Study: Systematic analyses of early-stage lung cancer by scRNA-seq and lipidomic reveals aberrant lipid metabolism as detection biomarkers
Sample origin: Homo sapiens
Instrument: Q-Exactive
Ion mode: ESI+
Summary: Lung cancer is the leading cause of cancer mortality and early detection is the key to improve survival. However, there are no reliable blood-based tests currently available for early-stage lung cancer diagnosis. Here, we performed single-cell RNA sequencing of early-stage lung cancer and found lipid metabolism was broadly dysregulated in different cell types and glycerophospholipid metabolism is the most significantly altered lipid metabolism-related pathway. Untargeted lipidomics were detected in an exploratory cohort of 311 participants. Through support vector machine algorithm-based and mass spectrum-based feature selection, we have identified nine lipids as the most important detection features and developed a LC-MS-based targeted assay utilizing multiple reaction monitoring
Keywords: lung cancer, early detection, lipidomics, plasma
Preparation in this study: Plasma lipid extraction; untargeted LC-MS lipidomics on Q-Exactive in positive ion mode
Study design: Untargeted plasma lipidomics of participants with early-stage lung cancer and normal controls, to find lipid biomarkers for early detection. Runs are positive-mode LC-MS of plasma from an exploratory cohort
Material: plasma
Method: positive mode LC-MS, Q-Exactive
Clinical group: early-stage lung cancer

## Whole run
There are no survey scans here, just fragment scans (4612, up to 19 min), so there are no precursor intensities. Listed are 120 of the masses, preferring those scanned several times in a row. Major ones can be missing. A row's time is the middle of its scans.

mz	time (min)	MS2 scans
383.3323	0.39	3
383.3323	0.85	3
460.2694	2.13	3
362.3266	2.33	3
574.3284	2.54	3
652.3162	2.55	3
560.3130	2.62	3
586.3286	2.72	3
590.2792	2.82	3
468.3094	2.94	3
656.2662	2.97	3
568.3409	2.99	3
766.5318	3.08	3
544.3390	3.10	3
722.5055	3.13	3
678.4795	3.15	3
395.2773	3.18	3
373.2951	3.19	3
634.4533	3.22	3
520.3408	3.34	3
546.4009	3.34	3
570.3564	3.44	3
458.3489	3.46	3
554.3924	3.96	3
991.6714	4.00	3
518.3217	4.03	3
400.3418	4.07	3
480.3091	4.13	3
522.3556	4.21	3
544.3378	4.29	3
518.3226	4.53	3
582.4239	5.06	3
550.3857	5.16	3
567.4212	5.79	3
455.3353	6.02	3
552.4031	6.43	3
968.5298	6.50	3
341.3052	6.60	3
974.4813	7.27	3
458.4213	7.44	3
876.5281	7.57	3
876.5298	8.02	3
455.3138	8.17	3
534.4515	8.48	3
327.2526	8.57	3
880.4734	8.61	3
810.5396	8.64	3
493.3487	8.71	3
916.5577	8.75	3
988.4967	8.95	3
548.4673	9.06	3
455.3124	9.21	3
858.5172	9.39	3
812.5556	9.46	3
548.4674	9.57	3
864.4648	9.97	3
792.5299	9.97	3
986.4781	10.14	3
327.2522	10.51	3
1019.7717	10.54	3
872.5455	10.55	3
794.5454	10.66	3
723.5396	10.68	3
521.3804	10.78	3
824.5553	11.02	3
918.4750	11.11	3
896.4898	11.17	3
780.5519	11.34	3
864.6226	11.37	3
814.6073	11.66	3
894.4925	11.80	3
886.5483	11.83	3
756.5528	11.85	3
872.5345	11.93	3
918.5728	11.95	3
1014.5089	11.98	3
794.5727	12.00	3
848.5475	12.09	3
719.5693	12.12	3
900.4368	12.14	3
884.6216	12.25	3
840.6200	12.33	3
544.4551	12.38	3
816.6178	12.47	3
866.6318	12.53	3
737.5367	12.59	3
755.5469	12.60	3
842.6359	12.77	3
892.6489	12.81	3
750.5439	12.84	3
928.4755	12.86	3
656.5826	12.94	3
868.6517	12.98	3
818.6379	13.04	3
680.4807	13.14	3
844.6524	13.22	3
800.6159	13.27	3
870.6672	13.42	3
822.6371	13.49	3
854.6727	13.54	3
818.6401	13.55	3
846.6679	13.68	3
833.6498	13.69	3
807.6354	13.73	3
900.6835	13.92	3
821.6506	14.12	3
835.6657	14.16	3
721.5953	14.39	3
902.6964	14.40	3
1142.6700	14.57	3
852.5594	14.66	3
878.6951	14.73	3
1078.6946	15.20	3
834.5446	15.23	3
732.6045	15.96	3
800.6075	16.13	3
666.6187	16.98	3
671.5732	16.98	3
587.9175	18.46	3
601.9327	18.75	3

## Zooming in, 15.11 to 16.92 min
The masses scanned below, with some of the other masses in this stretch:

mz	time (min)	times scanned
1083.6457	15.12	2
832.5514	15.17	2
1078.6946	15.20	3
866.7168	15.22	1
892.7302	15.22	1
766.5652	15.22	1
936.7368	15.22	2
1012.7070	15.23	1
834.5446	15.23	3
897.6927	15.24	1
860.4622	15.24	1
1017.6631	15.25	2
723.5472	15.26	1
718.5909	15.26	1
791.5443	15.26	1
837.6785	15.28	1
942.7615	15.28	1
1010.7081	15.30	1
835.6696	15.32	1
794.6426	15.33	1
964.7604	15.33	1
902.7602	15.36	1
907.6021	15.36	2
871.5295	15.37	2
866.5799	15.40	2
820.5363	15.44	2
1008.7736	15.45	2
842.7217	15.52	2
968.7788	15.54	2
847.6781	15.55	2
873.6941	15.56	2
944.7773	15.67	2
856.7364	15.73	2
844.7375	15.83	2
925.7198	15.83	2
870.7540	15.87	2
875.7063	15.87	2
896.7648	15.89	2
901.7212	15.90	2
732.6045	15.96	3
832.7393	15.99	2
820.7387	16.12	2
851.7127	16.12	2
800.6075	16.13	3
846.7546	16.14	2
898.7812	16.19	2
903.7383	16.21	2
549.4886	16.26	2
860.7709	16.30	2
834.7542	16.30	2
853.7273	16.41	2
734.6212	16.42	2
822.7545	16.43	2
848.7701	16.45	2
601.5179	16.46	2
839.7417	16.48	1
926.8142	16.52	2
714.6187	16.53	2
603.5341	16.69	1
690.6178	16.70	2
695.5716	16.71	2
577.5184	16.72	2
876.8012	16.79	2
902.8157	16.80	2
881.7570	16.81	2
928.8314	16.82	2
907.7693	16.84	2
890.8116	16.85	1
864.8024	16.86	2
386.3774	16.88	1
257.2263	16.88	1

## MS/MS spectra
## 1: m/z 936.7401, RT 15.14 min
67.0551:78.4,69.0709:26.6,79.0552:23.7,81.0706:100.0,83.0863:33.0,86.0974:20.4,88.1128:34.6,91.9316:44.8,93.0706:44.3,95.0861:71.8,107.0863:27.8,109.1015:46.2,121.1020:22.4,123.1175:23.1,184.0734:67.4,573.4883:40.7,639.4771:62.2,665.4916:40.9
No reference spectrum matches. No confident formula. Fragments with one fitting formula: 123.1175 C9H15+, 121.1020 C9H13+, 109.1015 C8H13+, 107.0863 C8H11+, 95.0861 C7H11+, 93.0706 C7H9+, 88.1128 C5H14N+, 86.0974 C5H12N+, 83.0863 C6H11+, 81.0706 C6H9+, 79.0552 C6H7+, 69.0709 C5H9+, 67.0551 C5H7+.

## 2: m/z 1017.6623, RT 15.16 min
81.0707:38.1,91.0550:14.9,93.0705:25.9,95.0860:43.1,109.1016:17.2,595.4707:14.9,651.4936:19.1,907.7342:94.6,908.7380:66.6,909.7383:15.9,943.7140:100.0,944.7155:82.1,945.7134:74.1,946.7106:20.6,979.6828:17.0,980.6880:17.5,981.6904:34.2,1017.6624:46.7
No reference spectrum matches. No confident formula. Precursor loses HCl to 981.6904. Fragments with one fitting formula: 109.1016 C8H13+, 95.0860 C7H11+, 93.0705 C7H9+, 91.0550 C7H7+, 81.0707 C6H9+.

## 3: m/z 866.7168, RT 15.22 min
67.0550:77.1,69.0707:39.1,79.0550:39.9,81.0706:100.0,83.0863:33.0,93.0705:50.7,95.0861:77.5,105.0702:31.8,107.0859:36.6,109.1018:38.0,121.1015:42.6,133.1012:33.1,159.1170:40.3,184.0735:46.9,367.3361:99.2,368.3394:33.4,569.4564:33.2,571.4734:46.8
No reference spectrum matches. No confident formula. Fragments with one fitting formula: 121.1015 C9H13+, 109.1018 C8H13+, 107.0859 C8H11+, 105.0702 C8H9+, 95.0861 C7H11+, 93.0705 C7H9+, 83.0863 C6H11+, 81.0706 C6H9+, 79.0550 C6H7+, 69.0707 C5H9+, 67.0550 C5H7+.

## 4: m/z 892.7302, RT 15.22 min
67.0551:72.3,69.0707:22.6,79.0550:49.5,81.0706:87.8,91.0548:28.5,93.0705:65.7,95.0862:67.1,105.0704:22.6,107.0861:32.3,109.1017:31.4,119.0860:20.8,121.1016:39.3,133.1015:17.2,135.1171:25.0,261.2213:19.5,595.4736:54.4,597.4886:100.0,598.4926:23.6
Ion C57H98NO6+, likely [M+NH4]+ of C57H94O6; structure open.
Peak formulas, by exact mass: 67.0551 = C5H7+; 69.0707 = C5H9+; 79.0550 = C6H7+; 81.0706 = C6H9+; 91.0548 = C7H7+; 93.0705 = C7H9+; 95.0862 = C7H11+; 105.0704 = C8H9+; 107.0861 = C8H11+; 109.1017 = C8H13+; 119.0860 = C9H11+; 121.1016 = C9H13+; 133.1015 = C10H13+; 135.1171 = C10H15+; 261.2213 = C18H29O+; 595.4736 = C39H63O4+; 597.4886 = C39H65O4+

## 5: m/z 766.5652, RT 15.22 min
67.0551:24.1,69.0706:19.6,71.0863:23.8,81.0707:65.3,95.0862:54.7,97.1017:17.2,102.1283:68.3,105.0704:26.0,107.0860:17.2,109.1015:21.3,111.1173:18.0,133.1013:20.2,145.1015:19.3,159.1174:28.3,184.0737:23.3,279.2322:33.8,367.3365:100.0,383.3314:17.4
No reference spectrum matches. No confident formula. Fragments with one fitting formula: 159.1174 C12H15+, 145.1015 C11H13+, 111.1173 C8H15+, 109.1015 C8H13+, 107.0860 C8H11+, 105.0704 C8H9+, 102.1283 C6H16N+, 97.1017 C7H13+, 95.0862 C7H11+, 81.0707 C6H9+, 71.0863 C5H11+, 69.0706 C5H9+, 67.0551 C5H7+.

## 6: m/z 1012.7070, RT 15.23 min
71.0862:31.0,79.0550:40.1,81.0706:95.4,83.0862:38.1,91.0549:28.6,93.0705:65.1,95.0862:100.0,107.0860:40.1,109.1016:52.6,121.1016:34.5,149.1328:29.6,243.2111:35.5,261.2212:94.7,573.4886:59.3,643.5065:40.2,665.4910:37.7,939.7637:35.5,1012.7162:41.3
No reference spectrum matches. No confident formula. Fragments with one fitting formula: 149.1328 C11H17+, 121.1016 C9H13+, 109.1016 C8H13+, 107.0860 C8H11+, 95.0862 C7H11+, 93.0705 C7H9+, 91.0549 C7H7+, 83.0862 C6H11+, 81.0706 C6H9+, 79.0550 C6H7+, 71.0862 C5H11+. Commonly read as 91.0549 (benzyl or tropylium), though other structures fit.

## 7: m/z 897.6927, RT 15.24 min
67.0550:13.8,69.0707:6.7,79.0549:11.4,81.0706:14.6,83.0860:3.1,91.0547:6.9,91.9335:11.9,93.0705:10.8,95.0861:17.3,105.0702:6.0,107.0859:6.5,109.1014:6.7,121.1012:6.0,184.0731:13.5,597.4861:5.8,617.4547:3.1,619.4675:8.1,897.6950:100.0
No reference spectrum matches. No confident formula. Fragments with one fitting formula: 109.1014 C8H13+, 107.0859 C8H11+, 105.0702 C8H9+, 95.0861 C7H11+, 93.0705 C7H9+, 91.0547 C7H7+, 83.0860 C6H11+, 81.0706 C6H9+, 79.0549 C6H7+, 69.0707 C5H9+, 67.0550 C5H7+. Commonly read as 91.0547 (benzyl or tropylium), though other structures fit.

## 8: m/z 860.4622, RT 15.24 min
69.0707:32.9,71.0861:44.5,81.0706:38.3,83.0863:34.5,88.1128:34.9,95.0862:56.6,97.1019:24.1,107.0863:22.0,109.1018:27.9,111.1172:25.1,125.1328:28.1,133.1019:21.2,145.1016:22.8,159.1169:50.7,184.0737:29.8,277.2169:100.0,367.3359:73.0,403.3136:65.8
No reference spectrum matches. No confident formula. Fragments with one fitting formula: 145.1016 C11H13+, 133.1019 C10H13+, 125.1328 C9H17+, 111.1172 C8H15+, 109.1018 C8H13+, 107.0863 C8H11+, 97.1019 C7H13+, 95.0862 C7H11+, 88.1128 C5H14N+, 83.0863 C6H11+, 81.0706 C6H9+, 71.0861 C5H11+, 69.0707 C5H9+.

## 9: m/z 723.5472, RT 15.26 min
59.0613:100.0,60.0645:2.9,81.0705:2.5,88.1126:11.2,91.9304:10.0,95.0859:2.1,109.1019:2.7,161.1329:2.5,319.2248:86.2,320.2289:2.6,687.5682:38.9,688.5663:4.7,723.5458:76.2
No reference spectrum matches. No confident formula. Fragments with one fitting formula: 88.1126 C5H14N+, 59.0613 C2H7N2+.

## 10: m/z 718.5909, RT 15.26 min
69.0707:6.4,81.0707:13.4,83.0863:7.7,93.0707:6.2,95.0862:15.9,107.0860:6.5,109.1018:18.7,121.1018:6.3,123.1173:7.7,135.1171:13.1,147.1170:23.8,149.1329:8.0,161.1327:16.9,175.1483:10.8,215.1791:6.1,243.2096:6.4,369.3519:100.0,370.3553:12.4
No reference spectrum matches. No confident formula. Fragments with one fitting formula: 149.1329 C11H17+, 135.1171 C10H15+, 123.1173 C9H15+, 121.1018 C9H13+, 109.1018 C8H13+, 107.0860 C8H11+, 95.0862 C7H11+, 93.0707 C7H9+, 83.0863 C6H11+, 81.0707 C6H9+, 69.0707 C5H9+.

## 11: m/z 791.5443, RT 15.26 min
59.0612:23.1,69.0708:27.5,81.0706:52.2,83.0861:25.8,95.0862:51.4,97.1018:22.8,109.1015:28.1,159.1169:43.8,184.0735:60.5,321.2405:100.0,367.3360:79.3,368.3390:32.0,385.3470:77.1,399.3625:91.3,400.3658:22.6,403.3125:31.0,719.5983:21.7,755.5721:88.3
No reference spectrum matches. No confident formula. Precursor loses HCl to 755.5721. Fragments with one fitting formula: 109.1015 C8H13+, 97.1018 C7H13+, 95.0862 C7H11+, 83.0861 C6H11+, 81.0706 C6H9+, 69.0708 C5H9+, 59.0612 C2H7N2+.

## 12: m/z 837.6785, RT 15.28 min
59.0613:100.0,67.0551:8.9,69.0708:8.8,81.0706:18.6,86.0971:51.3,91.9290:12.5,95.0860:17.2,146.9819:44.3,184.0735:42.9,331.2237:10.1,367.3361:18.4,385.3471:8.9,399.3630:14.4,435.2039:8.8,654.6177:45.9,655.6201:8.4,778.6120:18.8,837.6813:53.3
Ion C47H95N2NaO6P+, likely [M+Na]+ of C47H95N2O6P; structure open.
Peak formulas, by exact mass: 59.0613 = C2H7N2+; 67.0551 = C5H7+; 69.0708 = C5H9+; 81.0706 = C6H9+; 86.0971 = C5H12N+; 95.0860 = C7H11+; 778.6120 = C44H86NNaO6P+ (loss of C3H9N); 837.6813 = C47H95N2NaO6P+ precursor

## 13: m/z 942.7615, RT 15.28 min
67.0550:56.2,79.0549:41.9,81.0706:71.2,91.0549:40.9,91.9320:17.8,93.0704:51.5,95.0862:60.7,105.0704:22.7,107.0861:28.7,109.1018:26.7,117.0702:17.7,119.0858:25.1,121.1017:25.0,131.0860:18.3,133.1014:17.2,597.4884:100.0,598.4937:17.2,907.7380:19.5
Ion C61H100NO6+, likely [M+NH4]+ of C61H96O6; structure open.
Peak formulas, by exact mass: 67.0550 = C5H7+; 79.0549 = C6H7+; 81.0706 = C6H9+; 91.0549 = C7H7+; 93.0704 = C7H9+; 95.0862 = C7H11+; 105.0704 = C8H9+; 107.0861 = C8H11+; 109.1018 = C8H13+; 117.0702 = C9H9+; 119.0858 = C9H11+; 121.1017 = C9H13+; 131.0860 = C10H11+; 133.1014 = C10H13+; 597.4884 = C39H65O4+

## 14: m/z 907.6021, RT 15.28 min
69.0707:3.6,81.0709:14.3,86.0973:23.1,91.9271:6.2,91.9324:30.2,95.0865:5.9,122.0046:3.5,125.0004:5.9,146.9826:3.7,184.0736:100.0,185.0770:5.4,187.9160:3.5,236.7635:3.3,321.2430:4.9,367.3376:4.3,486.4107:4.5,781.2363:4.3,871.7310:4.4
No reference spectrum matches. No confident formula. Fragments with one fitting formula: 95.0865 C7H11+, 86.0973 C5H12N+, 81.0709 C6H9+.

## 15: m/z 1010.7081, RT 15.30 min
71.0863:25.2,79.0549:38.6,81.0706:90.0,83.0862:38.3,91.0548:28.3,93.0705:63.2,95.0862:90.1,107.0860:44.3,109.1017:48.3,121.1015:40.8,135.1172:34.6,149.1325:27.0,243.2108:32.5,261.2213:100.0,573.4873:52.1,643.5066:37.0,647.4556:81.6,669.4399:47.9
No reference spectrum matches. No confident formula. Fragments with one fitting formula: 135.1172 C10H15+, 121.1015 C9H13+, 109.1017 C8H13+, 107.0860 C8H11+, 95.0862 C7H11+, 93.0705 C7H9+, 91.0548 C7H7+, 83.0862 C6H11+, 81.0706 C6H9+, 79.0549 C6H7+, 71.0863 C5H11+. Commonly read as 91.0548 (benzyl or tropylium), though other structures fit.

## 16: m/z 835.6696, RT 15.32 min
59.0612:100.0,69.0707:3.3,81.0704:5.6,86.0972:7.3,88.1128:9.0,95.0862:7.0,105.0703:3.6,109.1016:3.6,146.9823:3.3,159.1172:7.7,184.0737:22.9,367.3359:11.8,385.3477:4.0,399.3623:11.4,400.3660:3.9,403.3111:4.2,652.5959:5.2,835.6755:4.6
Likely the lipid SM 42:2;O2 (C47H93N2O6P, [M+Na]+). This ion alone may not settle the call.
Peak formulas, by exact mass: 59.0612 = C2H7N2+; 81.0704 = C6H9+; 86.0972 = C5H12N+; 88.1128 = C5H14N+; 95.0862 = C7H11+; 159.1172 = C12H15+; 835.6755 = C47H93N2NaO6P+ precursor

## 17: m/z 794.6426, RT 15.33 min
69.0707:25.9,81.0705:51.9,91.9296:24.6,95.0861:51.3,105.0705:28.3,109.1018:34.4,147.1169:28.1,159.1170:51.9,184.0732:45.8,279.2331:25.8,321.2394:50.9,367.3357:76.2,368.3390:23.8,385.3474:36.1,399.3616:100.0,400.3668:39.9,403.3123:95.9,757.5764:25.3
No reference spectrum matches. No confident formula. Fragments with one fitting formula: 109.1018 C8H13+, 105.0705 C8H9+, 95.0861 C7H11+, 81.0705 C6H9+, 69.0707 C5H9+.

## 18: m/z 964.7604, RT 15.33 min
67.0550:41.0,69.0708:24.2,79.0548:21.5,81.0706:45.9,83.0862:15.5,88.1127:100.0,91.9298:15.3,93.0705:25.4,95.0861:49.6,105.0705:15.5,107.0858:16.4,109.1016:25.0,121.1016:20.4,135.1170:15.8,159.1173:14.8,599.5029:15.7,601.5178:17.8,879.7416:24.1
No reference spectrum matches. No confident formula. Fragments with one fitting formula: 159.1173 C12H15+, 135.1170 C10H15+, 121.1016 C9H13+, 109.1016 C8H13+, 107.0858 C8H11+, 105.0705 C8H9+, 95.0861 C7H11+, 93.0705 C7H9+, 88.1127 C5H14N+, 83.0862 C6H11+, 81.0706 C6H9+, 79.0548 C6H7+, 69.0708 C5H9+, 67.0550 C5H7+.

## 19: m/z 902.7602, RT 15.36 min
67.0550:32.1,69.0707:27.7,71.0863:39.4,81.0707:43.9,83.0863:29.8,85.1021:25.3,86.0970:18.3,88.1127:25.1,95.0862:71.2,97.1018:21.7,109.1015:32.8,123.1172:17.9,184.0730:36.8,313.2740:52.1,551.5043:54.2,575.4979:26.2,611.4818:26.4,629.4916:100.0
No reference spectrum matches. No confident formula. Fragments with one fitting formula: 123.1172 C9H15+, 109.1015 C8H13+, 97.1018 C7H13+, 95.0862 C7H11+, 88.1127 C5H14N+, 86.0970 C5H12N+, 85.1021 C6H13+, 83.0863 C6H11+, 81.0707 C6H9+, 71.0863 C5H11+, 69.0707 C5H9+, 67.0550 C5H7+.

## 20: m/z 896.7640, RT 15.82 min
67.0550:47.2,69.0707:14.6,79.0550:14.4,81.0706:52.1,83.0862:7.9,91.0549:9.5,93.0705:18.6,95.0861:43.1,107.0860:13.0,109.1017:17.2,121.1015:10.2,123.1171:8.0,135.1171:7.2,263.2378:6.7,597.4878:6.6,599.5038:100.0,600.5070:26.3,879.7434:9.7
Ion C57H102NO6+, likely [M+NH4]+ of C57H98O6; structure open.
Peak formulas, by exact mass: 67.0550 = C5H7+; 69.0707 = C5H9+; 79.0550 = C6H7+; 81.0706 = C6H9+; 83.0862 = C6H11+; 91.0549 = C7H7+; 93.0705 = C7H9+; 95.0861 = C7H11+; 107.0860 = C8H11+; 109.1017 = C8H13+; 121.1015 = C9H13+; 123.1171 = C9H15+; 135.1171 = C10H15+; 263.2378 = C18H31O+; 597.4878 = C39H65O4+; 599.5038 = C39H67O4+; 879.7434 = C57H99O6+ (loss of NH3)

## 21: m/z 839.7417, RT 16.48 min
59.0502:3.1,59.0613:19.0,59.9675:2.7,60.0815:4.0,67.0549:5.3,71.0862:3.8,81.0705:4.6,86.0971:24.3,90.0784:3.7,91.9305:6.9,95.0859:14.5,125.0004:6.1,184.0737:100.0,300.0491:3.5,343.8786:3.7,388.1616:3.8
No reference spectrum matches. No confident formula. Fragments with one fitting formula: 95.0859 C7H11+, 86.0971 C5H12N+, 67.0549 C5H7+, 59.0613 C2H7N2+.

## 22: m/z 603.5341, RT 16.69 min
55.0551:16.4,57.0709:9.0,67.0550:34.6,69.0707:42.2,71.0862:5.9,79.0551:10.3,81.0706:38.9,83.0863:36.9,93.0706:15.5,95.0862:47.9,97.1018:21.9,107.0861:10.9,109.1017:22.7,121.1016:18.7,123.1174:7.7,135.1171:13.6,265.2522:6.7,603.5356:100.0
Composition C39H71O4+; not identified further.
Peak formulas, by exact mass: 55.0551 = C4H7+; 57.0709 = C4H9+; 67.0550 = C5H7+; 69.0707 = C5H9+; 71.0862 = C5H11+; 79.0551 = C6H7+; 81.0706 = C6H9+; 83.0863 = C6H11+; 93.0706 = C7H9+; 95.0862 = C7H11+; 97.1018 = C7H13+; 107.0861 = C8H11+; 109.1017 = C8H13+; 121.1016 = C9H13+; 123.1174 = C9H15+; 135.1171 = C10H15+; 265.2522 = C18H33O+; 603.5356 = C39H71O4+ precursor

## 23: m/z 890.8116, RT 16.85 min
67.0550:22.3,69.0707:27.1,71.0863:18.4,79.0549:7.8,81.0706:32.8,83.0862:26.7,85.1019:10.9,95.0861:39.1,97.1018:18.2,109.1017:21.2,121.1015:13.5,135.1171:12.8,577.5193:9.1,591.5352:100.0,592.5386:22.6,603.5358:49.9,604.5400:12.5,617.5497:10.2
Ion C56H108NO6+, likely [M+NH4]+ of C56H104O6; structure open.
Peak formulas, by exact mass: 67.0550 = C5H7+; 69.0707 = C5H9+; 71.0863 = C5H11+; 79.0549 = C6H7+; 81.0706 = C6H9+; 83.0862 = C6H11+; 85.1019 = C6H13+; 95.0861 = C7H11+; 97.1018 = C7H13+; 109.1017 = C8H13+; 121.1015 = C9H13+; 135.1171 = C10H15+; 577.5193 = C37H69O4+; 591.5352 = C38H71O4+; 603.5358 = C39H71O4+; 617.5497 = C40H73O4+

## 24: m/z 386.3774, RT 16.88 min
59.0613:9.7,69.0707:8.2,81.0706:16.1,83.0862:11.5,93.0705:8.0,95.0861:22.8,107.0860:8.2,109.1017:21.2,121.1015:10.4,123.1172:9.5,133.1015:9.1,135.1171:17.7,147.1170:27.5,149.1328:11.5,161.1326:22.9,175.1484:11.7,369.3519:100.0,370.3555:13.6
Composition C27H48N+; not identified further.
Peak formulas, by exact mass: 69.0707 = C5H9+; 81.0706 = C6H9+; 83.0862 = C6H11+; 93.0705 = C7H9+; 95.0861 = C7H11+; 107.0860 = C8H11+; 109.1017 = C8H13+; 121.1015 = C9H13+; 123.1172 = C9H15+; 133.1015 = C10H13+; 135.1171 = C10H15+; 147.1170 = C11H15+; 149.1328 = C11H17+; 161.1326 = C12H17+; 175.1484 = C13H19+; 369.3519 = C27H45+ (loss of NH3)

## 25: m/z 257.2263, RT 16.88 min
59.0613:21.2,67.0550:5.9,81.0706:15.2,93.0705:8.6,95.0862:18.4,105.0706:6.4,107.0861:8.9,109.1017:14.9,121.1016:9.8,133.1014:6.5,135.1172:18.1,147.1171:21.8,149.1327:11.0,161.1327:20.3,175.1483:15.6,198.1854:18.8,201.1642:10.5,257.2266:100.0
Composition C19H29+; not identified further.
Structure candidates, most likely first: CC12C=CCC1C1CC=C3CCCCC3(C)C1CC2 as [M+H]+: 0.21; Androstenol, CC12C=CCC1C1CCC3CC(O)CCC3(C)C1CC2 as [M+H-H2O]+: 0.07; Androstane-3,17-diol, CC12CCC3C(CCC4CC(O)CCC43C)C1CCC2O as [M+H-2H2O]+: 0.06; CC12CCCC=C1CCC1C2CCC2(C)C(O)CCC12 as [M+H-H2O]+: 0.04; other: 0.62
Peak formulas, by exact mass: 67.0550 = C5H7+; 81.0706 = C6H9+; 93.0705 = C7H9+; 95.0862 = C7H11+; 105.0706 = C8H9+; 107.0861 = C8H11+; 109.1017 = C8H13+; 121.1016 = C9H13+; 133.1014 = C10H13+; 135.1172 = C10H15+; 147.1171 = C11H15+; 149.1327 = C11H17+; 161.1327 = C12H17+ (loss of C7H12); 175.1483 = C13H19+ (loss of C6H10); 201.1642 = C15H21+ (loss of C4H8); 257.2266 = C19H29+ precursor

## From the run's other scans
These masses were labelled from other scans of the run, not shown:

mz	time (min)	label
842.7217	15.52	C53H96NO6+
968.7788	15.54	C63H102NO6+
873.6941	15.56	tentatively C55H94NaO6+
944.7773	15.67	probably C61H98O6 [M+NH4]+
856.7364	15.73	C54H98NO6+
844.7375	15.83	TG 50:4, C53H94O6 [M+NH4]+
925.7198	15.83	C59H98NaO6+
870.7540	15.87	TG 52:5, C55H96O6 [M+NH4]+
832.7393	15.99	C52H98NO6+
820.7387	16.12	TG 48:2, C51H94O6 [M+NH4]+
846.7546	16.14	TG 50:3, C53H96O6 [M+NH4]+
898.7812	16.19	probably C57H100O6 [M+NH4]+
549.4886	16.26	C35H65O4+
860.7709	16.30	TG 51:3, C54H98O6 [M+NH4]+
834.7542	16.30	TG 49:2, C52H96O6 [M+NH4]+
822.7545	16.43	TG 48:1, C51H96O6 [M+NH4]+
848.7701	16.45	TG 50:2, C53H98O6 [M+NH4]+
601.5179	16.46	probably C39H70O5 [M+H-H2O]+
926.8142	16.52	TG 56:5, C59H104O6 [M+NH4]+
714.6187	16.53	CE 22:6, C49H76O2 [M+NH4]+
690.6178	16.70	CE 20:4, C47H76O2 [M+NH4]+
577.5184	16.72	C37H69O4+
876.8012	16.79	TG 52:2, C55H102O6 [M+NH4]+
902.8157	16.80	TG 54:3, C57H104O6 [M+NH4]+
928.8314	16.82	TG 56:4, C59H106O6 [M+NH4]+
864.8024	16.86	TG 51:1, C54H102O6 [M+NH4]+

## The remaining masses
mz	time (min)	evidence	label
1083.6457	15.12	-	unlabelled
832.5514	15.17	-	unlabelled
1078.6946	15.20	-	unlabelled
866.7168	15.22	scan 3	unlabelled
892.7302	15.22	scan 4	probably C57H94O6 [M+NH4]+
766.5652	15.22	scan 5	unlabelled
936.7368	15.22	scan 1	unlabelled
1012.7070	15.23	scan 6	unlabelled
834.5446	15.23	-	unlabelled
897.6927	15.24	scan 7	unlabelled
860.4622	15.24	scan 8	unlabelled
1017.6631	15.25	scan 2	unlabelled
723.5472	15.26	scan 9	unlabelled
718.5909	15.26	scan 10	unlabelled
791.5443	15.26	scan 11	unlabelled
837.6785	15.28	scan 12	probably C47H95N2O6P [M+Na]+
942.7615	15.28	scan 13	probably C61H96O6 [M+NH4]+
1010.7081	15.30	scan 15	unlabelled
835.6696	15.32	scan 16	likely SM 42:2;O2, C47H93N2O6P [M+Na]+
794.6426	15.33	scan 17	unlabelled
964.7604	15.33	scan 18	unlabelled
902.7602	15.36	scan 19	unlabelled
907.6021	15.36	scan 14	unlabelled
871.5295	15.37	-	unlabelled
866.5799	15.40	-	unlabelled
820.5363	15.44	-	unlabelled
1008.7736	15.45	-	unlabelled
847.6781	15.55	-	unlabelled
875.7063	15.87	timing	probably [M+Na]+ of the molecule that gives 870.7540 (TG 52:5)
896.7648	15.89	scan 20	probably C57H98O6 [M+NH4]+
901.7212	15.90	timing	probably [M+Na]+ of the molecule that gives 896.7648 (C57H98O6)
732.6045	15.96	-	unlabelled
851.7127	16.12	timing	probably [M+Na]+ of the molecule that gives 846.7546 (TG 50:3)
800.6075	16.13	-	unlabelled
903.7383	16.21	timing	probably [M+Na]+ of the molecule that gives 898.7812 (C57H100O6)
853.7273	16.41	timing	probably [M+Na]+ of the molecule that gives 848.7701 (TG 50:2)
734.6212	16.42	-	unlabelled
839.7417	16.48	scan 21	unlabelled
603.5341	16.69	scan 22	C39H71O4+
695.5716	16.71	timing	probably [M+Na]+ of the molecule that gives 690.6178 (CE 20:4)
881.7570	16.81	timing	probably [M+Na]+ of the molecule that gives 876.8012 (TG 52:2)
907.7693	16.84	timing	probably [M+Na]+ of the molecule that gives 902.8157 (TG 54:3)
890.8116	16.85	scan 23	probably C56H104O6 [M+NH4]+
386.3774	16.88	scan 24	C27H48N+
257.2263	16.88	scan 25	C19H29+

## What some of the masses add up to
- At 15.87 min, 2 masses probably come from one molecule, TG 52:5 (C55H96O6): 870.7540 [M+NH4]+ and 875.7063 [M+Na]+.
- At 15.89 min, 2 masses probably come from one molecule, C57H98O6: 896.7648 [M+NH4]+ and 901.7212 [M+Na]+.
- At 16.14 min, 2 masses probably come from one molecule, TG 50:3 (C53H96O6): 846.7546 [M+NH4]+ and 851.7127 [M+Na]+.
- At 16.19 min, 2 masses probably come from one molecule, C57H100O6: 898.7812 [M+NH4]+ and 903.7383 [M+Na]+.
- At 16.45 min, 2 masses probably come from one molecule, TG 50:2 (C53H98O6): 848.7701 [M+NH4]+ and 853.7273 [M+Na]+.
- At 16.70 min, 2 masses probably come from one molecule, CE 20:4 (C47H76O2): 690.6178 [M+NH4]+ and 695.5716 [M+Na]+.
- At 16.79 min, 2 masses probably come from one molecule, TG 52:2 (C55H102O6): 876.8012 [M+NH4]+ and 881.7570 [M+Na]+.
- At 16.80 min, 2 masses probably come from one molecule, TG 54:3 (C57H104O6): 902.8157 [M+NH4]+ and 907.7693 [M+Na]+.